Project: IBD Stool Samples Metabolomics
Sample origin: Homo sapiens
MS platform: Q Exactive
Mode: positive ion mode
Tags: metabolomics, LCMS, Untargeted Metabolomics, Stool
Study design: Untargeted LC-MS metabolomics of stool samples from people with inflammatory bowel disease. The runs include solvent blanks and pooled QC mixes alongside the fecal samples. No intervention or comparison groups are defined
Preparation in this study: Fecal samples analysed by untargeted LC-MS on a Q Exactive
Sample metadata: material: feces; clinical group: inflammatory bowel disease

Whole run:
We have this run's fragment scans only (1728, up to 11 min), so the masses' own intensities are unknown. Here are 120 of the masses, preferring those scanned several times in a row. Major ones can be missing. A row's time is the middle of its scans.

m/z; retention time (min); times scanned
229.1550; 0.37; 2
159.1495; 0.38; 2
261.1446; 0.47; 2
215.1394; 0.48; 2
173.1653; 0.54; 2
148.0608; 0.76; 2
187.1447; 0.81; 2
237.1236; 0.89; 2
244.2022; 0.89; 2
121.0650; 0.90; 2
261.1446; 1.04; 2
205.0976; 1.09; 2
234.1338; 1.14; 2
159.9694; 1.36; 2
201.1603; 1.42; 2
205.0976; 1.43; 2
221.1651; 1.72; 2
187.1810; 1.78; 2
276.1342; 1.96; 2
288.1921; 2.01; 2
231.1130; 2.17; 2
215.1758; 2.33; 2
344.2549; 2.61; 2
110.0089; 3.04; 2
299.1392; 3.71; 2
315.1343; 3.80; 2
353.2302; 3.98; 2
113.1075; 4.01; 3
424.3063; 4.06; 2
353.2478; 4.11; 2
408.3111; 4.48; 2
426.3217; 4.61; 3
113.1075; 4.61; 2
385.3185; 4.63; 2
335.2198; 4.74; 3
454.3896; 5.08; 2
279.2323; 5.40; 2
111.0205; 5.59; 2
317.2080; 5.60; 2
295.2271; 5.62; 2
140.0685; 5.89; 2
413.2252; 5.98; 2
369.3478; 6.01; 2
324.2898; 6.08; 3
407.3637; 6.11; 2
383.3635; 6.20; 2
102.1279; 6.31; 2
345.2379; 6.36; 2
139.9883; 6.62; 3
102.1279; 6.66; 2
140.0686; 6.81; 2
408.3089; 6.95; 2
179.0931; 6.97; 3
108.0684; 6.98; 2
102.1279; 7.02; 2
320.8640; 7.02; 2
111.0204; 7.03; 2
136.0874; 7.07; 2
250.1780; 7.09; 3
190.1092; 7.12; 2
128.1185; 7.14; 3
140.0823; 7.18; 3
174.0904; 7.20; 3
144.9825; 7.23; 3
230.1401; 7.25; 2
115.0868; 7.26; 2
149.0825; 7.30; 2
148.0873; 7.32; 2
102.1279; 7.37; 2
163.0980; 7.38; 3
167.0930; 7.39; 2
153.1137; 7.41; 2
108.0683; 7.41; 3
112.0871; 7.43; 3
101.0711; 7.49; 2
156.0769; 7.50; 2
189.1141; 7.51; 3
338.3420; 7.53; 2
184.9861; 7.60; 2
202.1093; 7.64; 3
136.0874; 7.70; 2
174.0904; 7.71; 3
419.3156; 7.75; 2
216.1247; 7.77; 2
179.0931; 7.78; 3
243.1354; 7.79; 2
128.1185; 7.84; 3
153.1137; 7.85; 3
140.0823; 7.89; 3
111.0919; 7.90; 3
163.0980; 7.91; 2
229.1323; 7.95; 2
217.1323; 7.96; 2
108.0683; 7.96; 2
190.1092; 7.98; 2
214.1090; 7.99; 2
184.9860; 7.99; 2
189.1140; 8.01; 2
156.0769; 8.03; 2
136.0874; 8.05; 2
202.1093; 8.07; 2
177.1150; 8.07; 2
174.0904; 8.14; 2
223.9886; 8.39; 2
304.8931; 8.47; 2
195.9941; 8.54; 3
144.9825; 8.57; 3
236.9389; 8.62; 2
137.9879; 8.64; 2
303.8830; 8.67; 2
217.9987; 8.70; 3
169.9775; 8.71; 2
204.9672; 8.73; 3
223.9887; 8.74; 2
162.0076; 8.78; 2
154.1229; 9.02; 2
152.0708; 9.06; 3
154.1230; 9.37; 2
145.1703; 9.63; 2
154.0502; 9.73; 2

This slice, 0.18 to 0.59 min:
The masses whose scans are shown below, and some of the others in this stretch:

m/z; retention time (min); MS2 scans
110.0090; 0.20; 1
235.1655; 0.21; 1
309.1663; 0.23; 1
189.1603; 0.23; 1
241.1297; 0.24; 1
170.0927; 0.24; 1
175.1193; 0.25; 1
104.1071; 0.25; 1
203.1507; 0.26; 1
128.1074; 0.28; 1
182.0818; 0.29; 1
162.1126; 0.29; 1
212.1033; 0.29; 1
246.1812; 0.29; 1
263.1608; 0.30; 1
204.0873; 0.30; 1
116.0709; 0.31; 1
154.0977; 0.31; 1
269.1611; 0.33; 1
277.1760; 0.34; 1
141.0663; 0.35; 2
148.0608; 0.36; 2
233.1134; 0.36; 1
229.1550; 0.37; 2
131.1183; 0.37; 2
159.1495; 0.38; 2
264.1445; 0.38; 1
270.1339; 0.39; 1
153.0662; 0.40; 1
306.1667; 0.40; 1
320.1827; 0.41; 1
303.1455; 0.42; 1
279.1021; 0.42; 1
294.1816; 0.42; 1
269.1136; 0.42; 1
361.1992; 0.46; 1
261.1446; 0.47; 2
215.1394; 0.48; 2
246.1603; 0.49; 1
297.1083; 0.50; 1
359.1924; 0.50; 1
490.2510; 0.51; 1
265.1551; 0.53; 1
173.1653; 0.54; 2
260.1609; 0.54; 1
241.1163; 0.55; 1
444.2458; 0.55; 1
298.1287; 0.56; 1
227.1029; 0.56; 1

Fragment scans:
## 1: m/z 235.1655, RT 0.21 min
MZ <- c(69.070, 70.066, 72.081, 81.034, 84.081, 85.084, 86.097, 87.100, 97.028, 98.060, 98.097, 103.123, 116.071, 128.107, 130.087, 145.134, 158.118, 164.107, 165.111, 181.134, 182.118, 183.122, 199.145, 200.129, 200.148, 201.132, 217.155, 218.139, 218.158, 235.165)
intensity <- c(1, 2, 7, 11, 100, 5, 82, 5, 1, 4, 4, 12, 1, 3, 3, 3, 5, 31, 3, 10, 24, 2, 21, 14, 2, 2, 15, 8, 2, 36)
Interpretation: Composition C10H23N2O4+; not identified further. Likely class: Organooxygen compounds.
Peak assignments: 72.081 C4H10N+ | 81.034 C5H5O+ | 84.081 C5H10N+ | 86.097 C5H12N+ | 103.123 C5H15N2+ | 158.118 C8H16NO2+ (loss of C2H7NO2) | 164.107 C10H14NO+ | 181.134 C10H17N2O+ (loss of 3 H2O) | 182.118 C10H16NO2+ (loss of 2 H2O + NH3) | 199.145 C10H19N2O2+ (loss of 2 H2O) | 200.129 C10H18NO3+ (loss of H2O + NH3) | 217.155 C10H21N2O3+ (loss of H2O) | 218.139 C10H20NO4+ (loss of NH3) | 235.165 C10H23N2O4+ precursor

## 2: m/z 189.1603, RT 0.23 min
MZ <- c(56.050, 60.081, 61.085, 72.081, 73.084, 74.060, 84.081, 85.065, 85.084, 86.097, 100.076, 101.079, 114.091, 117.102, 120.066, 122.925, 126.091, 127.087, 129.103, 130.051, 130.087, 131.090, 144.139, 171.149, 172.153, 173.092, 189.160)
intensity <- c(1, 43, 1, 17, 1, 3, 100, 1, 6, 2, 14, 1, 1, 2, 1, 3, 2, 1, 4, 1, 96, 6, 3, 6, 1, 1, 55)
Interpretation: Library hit: Nepsilon,nepsilon,nepsilon-trimethyllysine; C9H20N2O2; [M+H]+; C[N+](C)(C)CCCCC(N)C(=O)[O-]. (Organic acids and derivatives > Carboxylic acids and derivatives).
Peak assignments: 60.081 C3H10N+ protonated trimethylamine | 84.081 C5H10N+ | 86.097 C5H12N+ | 130.087 C6H12NO2+ (loss of C3H9N) | 144.139 C8H18NO+ (loss of CH3NO) | 189.160 C9H21N2O2+ precursor

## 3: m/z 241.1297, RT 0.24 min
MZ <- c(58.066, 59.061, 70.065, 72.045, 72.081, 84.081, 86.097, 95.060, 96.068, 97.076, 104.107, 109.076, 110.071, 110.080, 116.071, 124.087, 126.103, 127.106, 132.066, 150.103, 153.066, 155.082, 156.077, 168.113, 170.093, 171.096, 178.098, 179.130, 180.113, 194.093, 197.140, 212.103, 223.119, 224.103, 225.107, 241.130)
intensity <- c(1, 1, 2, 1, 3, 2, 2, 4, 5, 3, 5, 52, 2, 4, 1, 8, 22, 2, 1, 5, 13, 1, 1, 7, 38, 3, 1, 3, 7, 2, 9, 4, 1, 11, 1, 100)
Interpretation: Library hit: Anserine; C10H16N4O3; [M+H]+; Cn1cncc1CC(NC(=O)CCN)C(=O)O.
Peak assignments: 72.045 C3H6NO+ | 95.060 C5H7N2+ | 97.076 C5H9N2+ | 109.076 C6H9N2+ | 110.071 C5H8N3+ histidine immonium | 124.087 C6H10N3+ | 126.103 C6H12N3+ | 150.103 C8H12N3+ (loss of C2H5NO3) | 153.066 C7H9N2O2+ (loss of C3H8N2O) | 168.113 C8H14N3O+ (loss of C2H3NO2) | 170.093 C7H12N3O2+ (loss of C3H5NO) | 179.130 C9H15N4+ (loss of CH2O3) | 180.113 C9H14N3O+ (loss of CH3NO2) | 194.093 C9H12N3O2+ (loss of CH5NO) | 197.140 C9H17N4O+ (loss of CO2) | 212.103 C9H14N3O3+ (loss of CH3N) | 224.103 C10H14N3O3+ (loss of NH3) | 241.130 C10H17N4O3+ precursor

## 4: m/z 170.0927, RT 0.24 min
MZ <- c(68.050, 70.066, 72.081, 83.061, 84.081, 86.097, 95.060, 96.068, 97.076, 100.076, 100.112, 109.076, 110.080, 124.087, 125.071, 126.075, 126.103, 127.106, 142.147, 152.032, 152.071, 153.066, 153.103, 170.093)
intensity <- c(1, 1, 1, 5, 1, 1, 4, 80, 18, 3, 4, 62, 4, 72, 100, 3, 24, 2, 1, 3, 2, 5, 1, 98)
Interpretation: Composition C7H12N3O2+; not identified further. Likely class: Carboxylic acids and derivatives. May be an in-source fragment.
Peak assignments: 83.061 C4H7N2+ (loss of C3H5NO2) | 97.076 C5H9N2+ (loss of C2H3NO2) | 109.076 C6H9N2+ (loss of CH3NO2) | 124.087 C6H10N3+ (loss of CH2O2) | 125.071 C6H9N2O+ (loss of CH3NO) | 126.103 C6H12N3+ (loss of CO2) | 153.066 C7H9N2O2+ (loss of NH3) | 170.093 C7H12N3O2+ precursor

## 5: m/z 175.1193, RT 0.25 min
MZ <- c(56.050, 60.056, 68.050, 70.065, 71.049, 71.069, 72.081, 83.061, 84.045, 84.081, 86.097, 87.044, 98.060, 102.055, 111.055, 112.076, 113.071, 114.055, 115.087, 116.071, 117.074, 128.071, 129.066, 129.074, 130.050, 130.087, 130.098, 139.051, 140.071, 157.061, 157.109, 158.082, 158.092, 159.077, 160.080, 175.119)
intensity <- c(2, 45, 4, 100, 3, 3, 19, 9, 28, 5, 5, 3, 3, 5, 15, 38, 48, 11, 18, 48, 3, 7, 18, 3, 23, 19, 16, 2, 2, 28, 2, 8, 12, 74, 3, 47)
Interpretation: Composition C6H15N4O2+; not identified further. May be an in-source fragment.
Peak assignments: 68.050 C4H6N+ | 70.065 C4H8N+ | 72.081 C4H10N+ | 83.061 C4H7N2+ (loss of C2H8N2O2) | 84.045 C4H6NO+ (loss of C2H9N3O) | 84.081 C5H10N+ (loss of CH5N3O2) | 86.097 C5H12N+ (loss of CH3N3O2) | 102.055 C4H8NO2+ (loss of C2H7N3) | 111.055 C5H7N2O+ | 113.071 C5H9N2O+ (loss of CH6N2O) | 114.055 C5H8NO2+ (loss of CH7N3) | 115.087 C5H11N2O+ (loss of CH4N2O) | 116.071 C5H10NO2+ (loss of CH5N3) | 129.066 C5H9N2O2+ (loss of CH6N2) | 130.098 C5H12N3O+ (loss of CH3NO) | 158.092 C6H12N3O2+ (loss of NH3) | 175.119 C6H15N4O2+ precursor

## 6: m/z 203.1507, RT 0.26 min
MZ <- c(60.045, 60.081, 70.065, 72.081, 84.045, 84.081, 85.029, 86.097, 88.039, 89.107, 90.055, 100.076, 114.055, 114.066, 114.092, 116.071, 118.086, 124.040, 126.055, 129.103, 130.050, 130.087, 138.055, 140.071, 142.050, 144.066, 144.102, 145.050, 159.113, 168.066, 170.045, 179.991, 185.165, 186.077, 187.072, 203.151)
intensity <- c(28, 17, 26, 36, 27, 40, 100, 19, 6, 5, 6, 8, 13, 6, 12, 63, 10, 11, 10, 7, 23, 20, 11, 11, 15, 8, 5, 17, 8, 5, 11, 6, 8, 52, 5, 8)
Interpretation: C8H19N4O2+; most likely C8H18N4O2 as [M+H]+. No structure assigned. Likely class: Carboxylic acids and derivatives.
Peak assignments: 60.045 C2H6NO+ | 60.081 C3H10N+ | 70.065 C4H8N+ | 72.081 C4H10N+ | 84.045 C4H6NO+ | 84.081 C5H10N+ | 85.029 C4H5O2+ | 86.097 C5H12N+ | 88.039 C3H6NO2+ | 89.107 C4H13N2+ | 90.055 C3H8NO2+ | 100.076 C5H10NO+ | 114.055 C5H8NO2+ (loss of C3H11N3) | 114.066 C4H8N3O+ (loss of C4H11NO) | 114.092 C6H12NO+ (loss of C2H7N3O) | 116.071 C5H10NO2+ (loss of C3H9N3) | 118.086 C5H12NO2+ (loss of C3H7N3) | 129.103 C6H13N2O+ (loss of C2H6N2O) | 130.087 C6H12NO2+ (loss of C2H7N3) | 144.102 C7H14NO2+ (loss of CH5N3) | 159.113 C7H15N2O2+ (loss of CH4N2) | 203.151 C8H19N4O2+ precursor

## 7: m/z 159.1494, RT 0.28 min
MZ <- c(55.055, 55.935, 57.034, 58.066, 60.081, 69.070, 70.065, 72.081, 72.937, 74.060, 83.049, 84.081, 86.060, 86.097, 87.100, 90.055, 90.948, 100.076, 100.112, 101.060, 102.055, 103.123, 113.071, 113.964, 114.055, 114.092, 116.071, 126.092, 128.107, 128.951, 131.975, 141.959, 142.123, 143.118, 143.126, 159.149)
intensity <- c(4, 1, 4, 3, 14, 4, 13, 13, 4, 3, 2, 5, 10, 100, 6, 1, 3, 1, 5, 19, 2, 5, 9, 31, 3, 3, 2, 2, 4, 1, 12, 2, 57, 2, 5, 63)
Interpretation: C8H19N2O+; most likely C8H18N2O as [M+H]+. No structure assigned. Likely class: Carboxylic acids and derivatives.
Peak assignments: 55.055 C4H7+ | 57.034 C3H5O+ | 60.081 C3H10N+ (loss of C5H9NO) | 70.065 C4H8N+ (loss of C4H11NO) | 72.081 C4H10N+ (loss of C4H9NO) | 84.081 C5H10N+ (loss of C3H9NO) | 86.060 C4H8NO+ (loss of C4H11N) | 86.097 C5H12N+ (loss of C3H7NO) | 100.112 C6H14N+ (loss of C2H5NO) | 103.123 C5H15N2+ (loss of C3H4O) | 128.107 C7H14NO+ (loss of CH5N) | 142.123 C8H16NO+ (loss of NH3) | 159.149 C8H19N2O+ precursor

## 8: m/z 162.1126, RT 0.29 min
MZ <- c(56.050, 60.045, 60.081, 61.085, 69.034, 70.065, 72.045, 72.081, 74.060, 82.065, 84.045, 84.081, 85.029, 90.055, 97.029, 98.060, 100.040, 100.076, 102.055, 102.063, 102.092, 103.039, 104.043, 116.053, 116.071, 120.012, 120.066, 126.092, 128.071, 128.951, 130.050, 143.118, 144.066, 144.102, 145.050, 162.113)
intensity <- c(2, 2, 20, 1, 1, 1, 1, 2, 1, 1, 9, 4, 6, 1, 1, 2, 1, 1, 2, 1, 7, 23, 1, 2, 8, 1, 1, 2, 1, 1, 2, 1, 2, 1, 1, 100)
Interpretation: Composition C7H16NO3+; not identified further. Likely class: Organonitrogen compounds.
Peak assignments: 56.050 C3H6N+ | 60.045 C2H6NO+ | 60.081 C3H10N+ | 72.045 C3H6NO+ (loss of C4H10O2) | 72.081 C4H10N+ (loss of C3H6O3) | 74.060 C3H8NO+ (loss of C4H8O2) | 84.045 C4H6NO+ | 84.081 C5H10N+ (loss of C2H6O3) | 85.029 C4H5O2+ | 98.060 C5H8NO+ | 102.055 C4H8NO2+ (loss of C3H8O) | 102.092 C5H12NO+ (loss of C2H4O2) | 103.039 C4H7O3+ (loss of C3H9N) | 116.071 C5H10NO2+ (loss of C2H6O) | 120.066 C4H10NO3+ (loss of C3H6) | 126.092 C7H12NO+ (loss of 2 H2O) | 128.071 C6H10NO2+ | 144.102 C7H14NO2+ (loss of H2O) | 162.113 C7H16NO3+ precursor

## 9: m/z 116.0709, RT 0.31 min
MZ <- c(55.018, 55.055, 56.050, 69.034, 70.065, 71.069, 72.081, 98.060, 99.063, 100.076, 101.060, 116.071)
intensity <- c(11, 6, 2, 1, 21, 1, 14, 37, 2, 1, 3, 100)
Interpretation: Composition C5H10NO2+; not identified further. May be an in-source fragment.
Peak assignments: 55.018 C3H3O+ (loss of C2H7NO) | 55.055 C4H7+ (loss of CH3NO2) | 56.050 C3H6N+ (loss of C2H4O2) | 70.065 C4H8N+ (loss of CH2O2) | 72.081 C4H10N+ (loss of CO2) | 98.060 C5H8NO+ (loss of H2O) | 116.071 C5H10NO2+ precursor

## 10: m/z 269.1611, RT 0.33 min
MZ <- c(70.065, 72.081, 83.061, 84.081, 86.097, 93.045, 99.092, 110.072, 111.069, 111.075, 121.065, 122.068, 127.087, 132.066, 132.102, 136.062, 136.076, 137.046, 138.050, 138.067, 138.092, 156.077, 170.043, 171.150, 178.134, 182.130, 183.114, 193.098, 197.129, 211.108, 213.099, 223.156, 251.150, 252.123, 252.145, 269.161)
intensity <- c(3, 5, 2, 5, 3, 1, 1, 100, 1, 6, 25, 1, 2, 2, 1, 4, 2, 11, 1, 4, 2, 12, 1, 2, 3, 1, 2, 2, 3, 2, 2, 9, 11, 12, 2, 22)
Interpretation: [M+H]+ of C12H20N4O3. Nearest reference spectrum Histidinyl-Isoleucine, CCC(C)C(NC(=O)C(N)Cc1c[nH]cn1)C(=O)O; the fit is partial, so an isomer is as likely. Alternative with the same formula: Histidinyl-Leucine (CC(C)CC(NC(=O)C(N)Cc1c[nH]cn1)C(=O)O). Class: Carboxylic acids and derivatives.
Peak assignments: 70.065 C4H8N+ | 72.081 C4H10N+ | 83.061 C4H7N2+ | 84.081 C5H10N+ | 86.097 C5H12N+ | 93.045 C5H5N2+ | 110.072 C5H8N3+ | 136.076 C8H10NO+ | 137.046 C5H5N4O+ | 138.067 C6H8N3O+ | 156.077 C6H10N3O2+ | 178.134 C10H16N3+ (loss of C2H5NO3) | 223.156 C11H19N4O+ (loss of CH2O2) | 251.150 C12H19N4O2+ (loss of H2O) | 269.161 C12H21N4O3+ precursor

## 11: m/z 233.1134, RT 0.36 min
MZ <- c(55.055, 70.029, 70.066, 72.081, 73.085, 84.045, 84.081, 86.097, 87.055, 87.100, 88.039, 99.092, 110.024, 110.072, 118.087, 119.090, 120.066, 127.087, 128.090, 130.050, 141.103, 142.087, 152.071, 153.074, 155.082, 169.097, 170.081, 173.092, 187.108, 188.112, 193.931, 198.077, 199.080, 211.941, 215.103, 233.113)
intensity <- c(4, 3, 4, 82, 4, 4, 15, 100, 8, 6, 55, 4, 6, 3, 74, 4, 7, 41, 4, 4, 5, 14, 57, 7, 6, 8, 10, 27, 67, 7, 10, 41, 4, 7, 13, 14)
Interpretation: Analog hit: aspartylleucine | CC(C)CC(NC(=O)C(N)CC(=O)O)C(=O)O | [M+H]+ | delta -14.0157 | -CH2. (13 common, 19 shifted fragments) Formula C9H16N2O5, [M+H]+. Probably one CH2 fewer (demethylated form or lower homolog); the site is not known. Treat the relationship as a lead only.
Peak assignments: 55.055 C4H7+ | 70.029 C3H4NO+ | 70.066 C4H8N+ | 72.081 C4H10N+ | 84.045 C4H6NO+ | 84.081 C5H10N+ | 86.097 C5H12N+ | 87.055 C3H7N2O+ | 88.039 C3H6NO2+ | 99.092 C5H11N2+ | 110.024 C5H4NO2+ | 118.087 C5H12NO2+ | 127.087 C6H11N2O+ | 141.103 C7H13N2O+ (loss of C2H4O4) | 142.087 C7H12NO2+ (loss of C2H5NO3) | 152.071 C8H10NO2+ | 155.082 C7H11N2O2+ (loss of C2H6O3) | 169.097 C8H13N2O2+ (loss of CH2O2 + H2O) | 170.081 C8H12NO3+ (loss of CH5NO2) | 173.092 C7H13N2O3+ (loss of C2H4O2) | 187.108 C8H15N2O3+ (loss of CH2O2) | 198.077 C9H12NO4+ (loss of H2O + NH3) | 215.103 C9H15N2O4+ (loss of H2O) | 233.113 C9H17N2O5+ precursor

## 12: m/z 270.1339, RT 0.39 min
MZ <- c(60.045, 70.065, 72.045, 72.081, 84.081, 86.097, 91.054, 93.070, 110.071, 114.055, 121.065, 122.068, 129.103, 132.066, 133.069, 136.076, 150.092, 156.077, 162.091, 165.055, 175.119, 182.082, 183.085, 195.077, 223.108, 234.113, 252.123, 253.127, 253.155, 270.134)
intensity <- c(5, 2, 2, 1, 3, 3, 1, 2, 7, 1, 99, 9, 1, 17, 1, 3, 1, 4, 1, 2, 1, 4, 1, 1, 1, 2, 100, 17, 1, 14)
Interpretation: C13H20NO5+; most likely C13H19NO5 as [M+H]+. No structure assigned.
Peak assignments: 60.045 C2H6NO+ | 121.065 C8H9O+ | 132.066 C5H10NO3+ | 182.082 C9H12NO3+ (loss of C4H8O2) | 252.123 C13H18NO4+ (loss of H2O) | 270.134 C13H20NO5+ precursor

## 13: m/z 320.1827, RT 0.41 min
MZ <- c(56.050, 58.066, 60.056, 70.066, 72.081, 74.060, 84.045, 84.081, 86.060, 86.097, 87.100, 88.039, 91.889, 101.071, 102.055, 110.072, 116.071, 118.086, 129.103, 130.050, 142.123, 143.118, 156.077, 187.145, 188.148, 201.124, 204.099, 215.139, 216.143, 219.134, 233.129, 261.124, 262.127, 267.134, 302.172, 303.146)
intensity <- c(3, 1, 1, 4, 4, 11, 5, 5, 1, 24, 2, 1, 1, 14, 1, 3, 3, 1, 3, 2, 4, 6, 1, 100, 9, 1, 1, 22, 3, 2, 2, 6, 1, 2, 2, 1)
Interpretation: C13H26N3O6+; most likely C13H25N3O6 as [M+H]+. No structure assigned. Likely class: Polypeptides.
Peak assignments: 70.066 C4H8N+ | 74.060 C3H8NO+ | 84.045 C4H6NO+ | 84.081 C5H10N+ | 86.097 C5H12N+ | 101.071 C4H9N2O+ | 143.118 C7H15N2O+ | 187.145 C9H19N2O2+ | 215.139 C10H19N2O3+
Possible structures for C13H25N3O6 [M+H]+ (probability): Thr-Leu-Ser, CC(C)CC(NC(=O)C(N)C(C)O)C(=O)NC(CO)C(=O)O (0.06) | Thr-Ile-Ser, CCC(C)C(NC(=O)C(N)C(C)O)C(=O)NC(CO)C(=O)O (0.04) | not listed (0.90)

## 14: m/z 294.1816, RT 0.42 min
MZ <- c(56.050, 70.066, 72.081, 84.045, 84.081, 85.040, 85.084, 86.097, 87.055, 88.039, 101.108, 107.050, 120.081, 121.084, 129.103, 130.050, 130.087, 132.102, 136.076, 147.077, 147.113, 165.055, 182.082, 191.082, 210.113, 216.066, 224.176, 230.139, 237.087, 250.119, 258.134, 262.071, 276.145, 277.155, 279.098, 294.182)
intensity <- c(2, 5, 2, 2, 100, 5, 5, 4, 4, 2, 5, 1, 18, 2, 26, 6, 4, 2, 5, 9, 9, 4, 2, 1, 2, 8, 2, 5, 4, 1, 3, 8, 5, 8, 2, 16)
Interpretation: C15H24N3O3+; most likely C15H23N3O3 as [M+H]+. No structure assigned. Likely class: Carboxylic acids and derivatives.
Peak assignments: 70.066 C4H8N+ | 84.081 C5H10N+ | 85.040 C3H5N2O+ | 86.097 C5H12N+ | 87.055 C3H7N2O+ | 101.108 C5H13N2+ | 120.081 C8H10N+ | 129.103 C6H13N2O+ | 130.050 C5H8NO3+ | 130.087 C6H12NO2+ | 136.076 C8H10NO+ | 147.077 C5H11N2O3+ | 147.113 C6H15N2O2+ | 277.155 C15H21N2O3+ (loss of NH3) | 294.182 C15H24N3O3+ precursor
Possible structures for C15H23N3O3 [M+H]+ (probability): Lysylphenylalanine, NCCCCC(N)C(=O)NC(Cc1ccccc1)C(=O)O (0.47) | phenylalanyllysine, NCCCCC(NC(=O)C(N)Cc1ccccc1)C(=O)O (0.11) | not listed (0.42)

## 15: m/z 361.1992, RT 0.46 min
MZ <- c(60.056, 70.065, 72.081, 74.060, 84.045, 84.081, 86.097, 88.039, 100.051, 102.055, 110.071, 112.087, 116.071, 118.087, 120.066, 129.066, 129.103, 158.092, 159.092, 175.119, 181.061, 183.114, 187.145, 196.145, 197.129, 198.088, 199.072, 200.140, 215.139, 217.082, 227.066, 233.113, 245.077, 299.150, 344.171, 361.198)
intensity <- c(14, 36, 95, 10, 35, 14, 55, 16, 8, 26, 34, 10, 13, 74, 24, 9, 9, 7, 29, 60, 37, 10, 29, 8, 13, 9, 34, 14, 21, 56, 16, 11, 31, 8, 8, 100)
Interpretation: Ranked ion formulas (unconfirmed): C17H25N6O3+, score 0.32. Fragments with one fitting formula: 159.092 C10H11N2+, 158.092 C6H12N3O2+, 129.103 C6H13N2O+, 129.066 C5H9N2O2+, 120.066 C4H10NO3+, 118.087 C5H12NO2+, 116.071 C5H10NO2+, 112.087 C5H10N3+, 110.071 C5H8N3+, 102.055 C4H8NO2+, 100.051 C3H6N3O+, 88.039 C3H6NO2+, 86.097 C5H12N+, 84.081 C5H10N+, 84.045 C4H6NO+, 74.060 C3H8NO+, 72.081 C4H10N+, 70.065 C4H8N+. Possible markers: 159.092 (tryptophan immonium), 110.071 (histidine immonium), 86.097 (leucine or isoleucine immonium).

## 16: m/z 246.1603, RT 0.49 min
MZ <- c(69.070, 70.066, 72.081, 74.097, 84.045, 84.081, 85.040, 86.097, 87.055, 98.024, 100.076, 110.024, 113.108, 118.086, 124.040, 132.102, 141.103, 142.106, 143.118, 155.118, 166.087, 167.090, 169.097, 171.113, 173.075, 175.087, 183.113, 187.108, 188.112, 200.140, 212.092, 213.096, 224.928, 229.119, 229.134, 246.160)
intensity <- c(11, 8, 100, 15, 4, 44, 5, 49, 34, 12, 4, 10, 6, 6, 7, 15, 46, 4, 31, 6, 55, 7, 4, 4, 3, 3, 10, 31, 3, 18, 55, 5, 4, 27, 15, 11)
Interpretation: Best ion formula, uncertain: C14H20N3O+.
Peak assignments: 69.070 C5H9+ | 70.066 C4H8N+ | 72.081 C4H10N+ | 74.097 C4H12N+ | 84.045 C4H6NO+ | 84.081 C5H10N+ | 85.040 C3H5N2O+ | 86.097 C5H12N+ | 87.055 C3H7N2O+ | 100.076 C5H10NO+ | 113.108 C6H13N2+ | 141.103 C7H13N2O+ | 143.118 C7H15N2O+ | 155.118 C8H15N2O+ (loss of C6H5N) | 229.134 C14H17N2O+ (loss of NH3) | 246.160 C14H20N3O+ precursor

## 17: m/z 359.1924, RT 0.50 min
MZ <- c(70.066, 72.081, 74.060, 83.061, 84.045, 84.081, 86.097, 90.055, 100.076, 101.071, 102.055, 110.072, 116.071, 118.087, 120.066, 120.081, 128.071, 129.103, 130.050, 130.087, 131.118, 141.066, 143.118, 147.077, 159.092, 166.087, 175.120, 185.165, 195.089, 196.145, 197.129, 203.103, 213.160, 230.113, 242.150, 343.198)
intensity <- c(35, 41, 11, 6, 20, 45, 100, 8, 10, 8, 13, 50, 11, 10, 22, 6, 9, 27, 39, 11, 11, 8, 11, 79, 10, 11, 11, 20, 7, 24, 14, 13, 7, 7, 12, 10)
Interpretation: Ranked ion formulas (unconfirmed): C15H27N4O6+, score 0.22. Fragments with one fitting formula: 166.087 C9H12NO2+, 159.092 C10H11N2+, 147.077 C5H11N2O3+, 143.118 C7H15N2O+, 141.066 C6H9N2O2+, 131.118 C6H15N2O+, 130.087 C6H12NO2+, 130.050 C5H8NO3+, 129.103 C6H13N2O+, 128.071 C6H10NO2+, 120.081 C8H10N+, 120.066 C4H10NO3+, 118.087 C5H12NO2+, 116.071 C5H10NO2+, 110.072 C5H8N3+, 102.055 C4H8NO2+, 101.071 C4H9N2O+, 100.076 C5H10NO+, 90.055 C3H8NO2+, 86.097 C5H12N+, 84.081 C5H10N+, 84.045 C4H6NO+, 83.061 C4H7N2+, 74.060 C3H8NO+, 72.081 C4H10N+, 70.066 C4H8N+. Possible markers: 110.072 (histidine immonium), 86.097 (leucine or isoleucine immonium), 84.081 (lysine or pipecolate immonium).

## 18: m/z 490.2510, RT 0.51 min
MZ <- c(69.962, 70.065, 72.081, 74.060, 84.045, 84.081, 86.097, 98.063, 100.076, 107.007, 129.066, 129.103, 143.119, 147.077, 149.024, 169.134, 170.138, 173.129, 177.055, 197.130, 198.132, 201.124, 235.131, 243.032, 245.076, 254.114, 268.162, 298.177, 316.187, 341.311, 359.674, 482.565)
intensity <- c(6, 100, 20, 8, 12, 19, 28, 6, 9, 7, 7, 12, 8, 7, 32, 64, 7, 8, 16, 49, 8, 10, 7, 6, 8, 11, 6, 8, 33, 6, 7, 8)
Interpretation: C20H36N5O9+; most likely C20H35N5O9 as [M+H]+. No structure assigned. Likely class: Polypeptides.
Peak assignments: 70.065 C4H8N+ | 72.081 C4H10N+ | 74.060 C3H8NO+ | 84.045 C4H6NO+ | 84.081 C5H10N+ | 86.097 C5H12N+ | 100.076 C5H10NO+ | 129.066 C5H9N2O2+ | 129.103 C6H13N2O+ | 143.119 C7H15N2O+ | 147.077 C5H11N2O3+ | 149.024 C8H5O3+ | 169.134 C9H17N2O+ | 173.129 C8H17N2O2+ | 177.055 C10H9O3+ | 197.130 C10H17N2O2+ | 201.124 C9H17N2O3+ | 254.114 C11H16N3O4+ | 268.162 C8H22N5O5+ | 298.177 C14H24N3O4+ | 316.187 C14H26N3O5+

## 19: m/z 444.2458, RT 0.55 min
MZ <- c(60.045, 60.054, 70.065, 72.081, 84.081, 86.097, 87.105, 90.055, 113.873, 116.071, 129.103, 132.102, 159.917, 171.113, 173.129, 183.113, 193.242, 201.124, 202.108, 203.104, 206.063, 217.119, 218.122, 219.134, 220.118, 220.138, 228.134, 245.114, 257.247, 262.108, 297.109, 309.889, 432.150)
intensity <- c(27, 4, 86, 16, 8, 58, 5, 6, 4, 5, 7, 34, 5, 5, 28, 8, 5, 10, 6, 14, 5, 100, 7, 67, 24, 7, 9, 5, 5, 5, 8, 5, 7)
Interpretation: Best ion formula, uncertain: C19H34N5O7+.
Peak assignments: 60.045 C2H6NO+ | 70.065 C4H8N+ | 72.081 C4H10N+ | 84.081 C5H10N+ | 86.097 C5H12N+ | 90.055 C3H8NO2+ | 116.071 C5H10NO2+ | 129.103 C6H13N2O+ | 132.102 C6H14NO2+ | 171.113 C8H15N2O2+ | 173.129 C8H17N2O2+ | 183.113 C9H15N2O2+ | 201.124 C9H17N2O3+ | 202.108 C9H16NO4+ | 203.104 C8H15N2O4+ | 217.119 C9H17N2O4+ | 219.134 C9H19N2O4+ | 220.118 C9H18NO5+ | 228.134 C10H18N3O3+ | 245.114 C10H17N2O5+ | 257.247 C16H33O2+ | 297.109 C13H17N2O6+

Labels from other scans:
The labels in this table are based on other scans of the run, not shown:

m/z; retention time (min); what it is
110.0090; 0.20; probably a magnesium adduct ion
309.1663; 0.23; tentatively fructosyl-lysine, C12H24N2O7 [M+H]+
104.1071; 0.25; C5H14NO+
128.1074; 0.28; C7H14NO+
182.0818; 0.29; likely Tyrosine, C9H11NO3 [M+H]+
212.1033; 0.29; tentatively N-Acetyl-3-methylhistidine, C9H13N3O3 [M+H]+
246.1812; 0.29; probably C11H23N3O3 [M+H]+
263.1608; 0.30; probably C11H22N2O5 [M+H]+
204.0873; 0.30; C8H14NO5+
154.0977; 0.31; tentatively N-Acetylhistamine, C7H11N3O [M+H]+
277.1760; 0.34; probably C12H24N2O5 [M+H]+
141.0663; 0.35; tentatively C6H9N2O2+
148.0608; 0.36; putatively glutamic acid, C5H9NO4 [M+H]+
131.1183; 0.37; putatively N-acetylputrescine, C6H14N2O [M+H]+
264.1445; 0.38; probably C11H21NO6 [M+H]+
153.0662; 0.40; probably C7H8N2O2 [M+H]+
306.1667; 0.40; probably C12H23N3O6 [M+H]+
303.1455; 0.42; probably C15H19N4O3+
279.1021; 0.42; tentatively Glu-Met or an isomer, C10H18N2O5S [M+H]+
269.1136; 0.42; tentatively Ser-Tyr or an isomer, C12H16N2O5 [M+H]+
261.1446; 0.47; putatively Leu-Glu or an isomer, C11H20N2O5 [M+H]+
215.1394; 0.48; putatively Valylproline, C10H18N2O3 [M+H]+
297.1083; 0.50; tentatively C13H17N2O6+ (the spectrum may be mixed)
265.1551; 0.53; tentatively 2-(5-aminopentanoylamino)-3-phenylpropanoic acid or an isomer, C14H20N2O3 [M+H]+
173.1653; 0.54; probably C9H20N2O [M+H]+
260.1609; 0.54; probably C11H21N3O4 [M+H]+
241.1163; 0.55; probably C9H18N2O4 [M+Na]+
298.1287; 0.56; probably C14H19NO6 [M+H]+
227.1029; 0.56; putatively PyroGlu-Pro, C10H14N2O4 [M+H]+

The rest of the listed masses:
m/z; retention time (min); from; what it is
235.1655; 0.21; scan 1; C10H23N2O4+
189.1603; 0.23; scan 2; putatively Nepsilon,nepsilon,nepsilon-trimethyllysine, C9H20N2O2 [M+H]+
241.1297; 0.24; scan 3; putatively Anserine, C10H16N4O3 [M+H]+
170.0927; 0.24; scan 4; C7H12N3O2+
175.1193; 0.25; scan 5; C6H15N4O2+
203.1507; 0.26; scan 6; probably C8H18N4O2 [M+H]+
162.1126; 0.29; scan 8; C7H16NO3+
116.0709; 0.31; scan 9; C5H10NO2+
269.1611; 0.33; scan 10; tentatively Histidinyl-Isoleucine or an isomer, C12H20N4O3 [M+H]+
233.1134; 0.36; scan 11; probably C9H16N2O5 [M+H]+
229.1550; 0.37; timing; probably [M+H-NH3]+ of the molecule that gives 246.1812 (C11H23N3O3)
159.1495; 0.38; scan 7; probably C8H18N2O [M+H]+
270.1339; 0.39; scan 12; probably C13H19NO5 [M+H]+
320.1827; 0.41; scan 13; probably C13H25N3O6 [M+H]+
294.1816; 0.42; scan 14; probably C15H23N3O3 [M+H]+
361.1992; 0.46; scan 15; not assigned
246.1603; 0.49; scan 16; tentatively C14H20N3O+
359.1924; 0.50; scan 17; not assigned
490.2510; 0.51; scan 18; probably C20H35N5O9 [M+H]+
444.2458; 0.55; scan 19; tentatively C19H34N5O7+

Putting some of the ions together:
- At 0.29 min, 2 masses probably come from one molecule, C11H23N3O3: 246.1812 [M+H]+ and 229.1550 [M+H-NH3]+.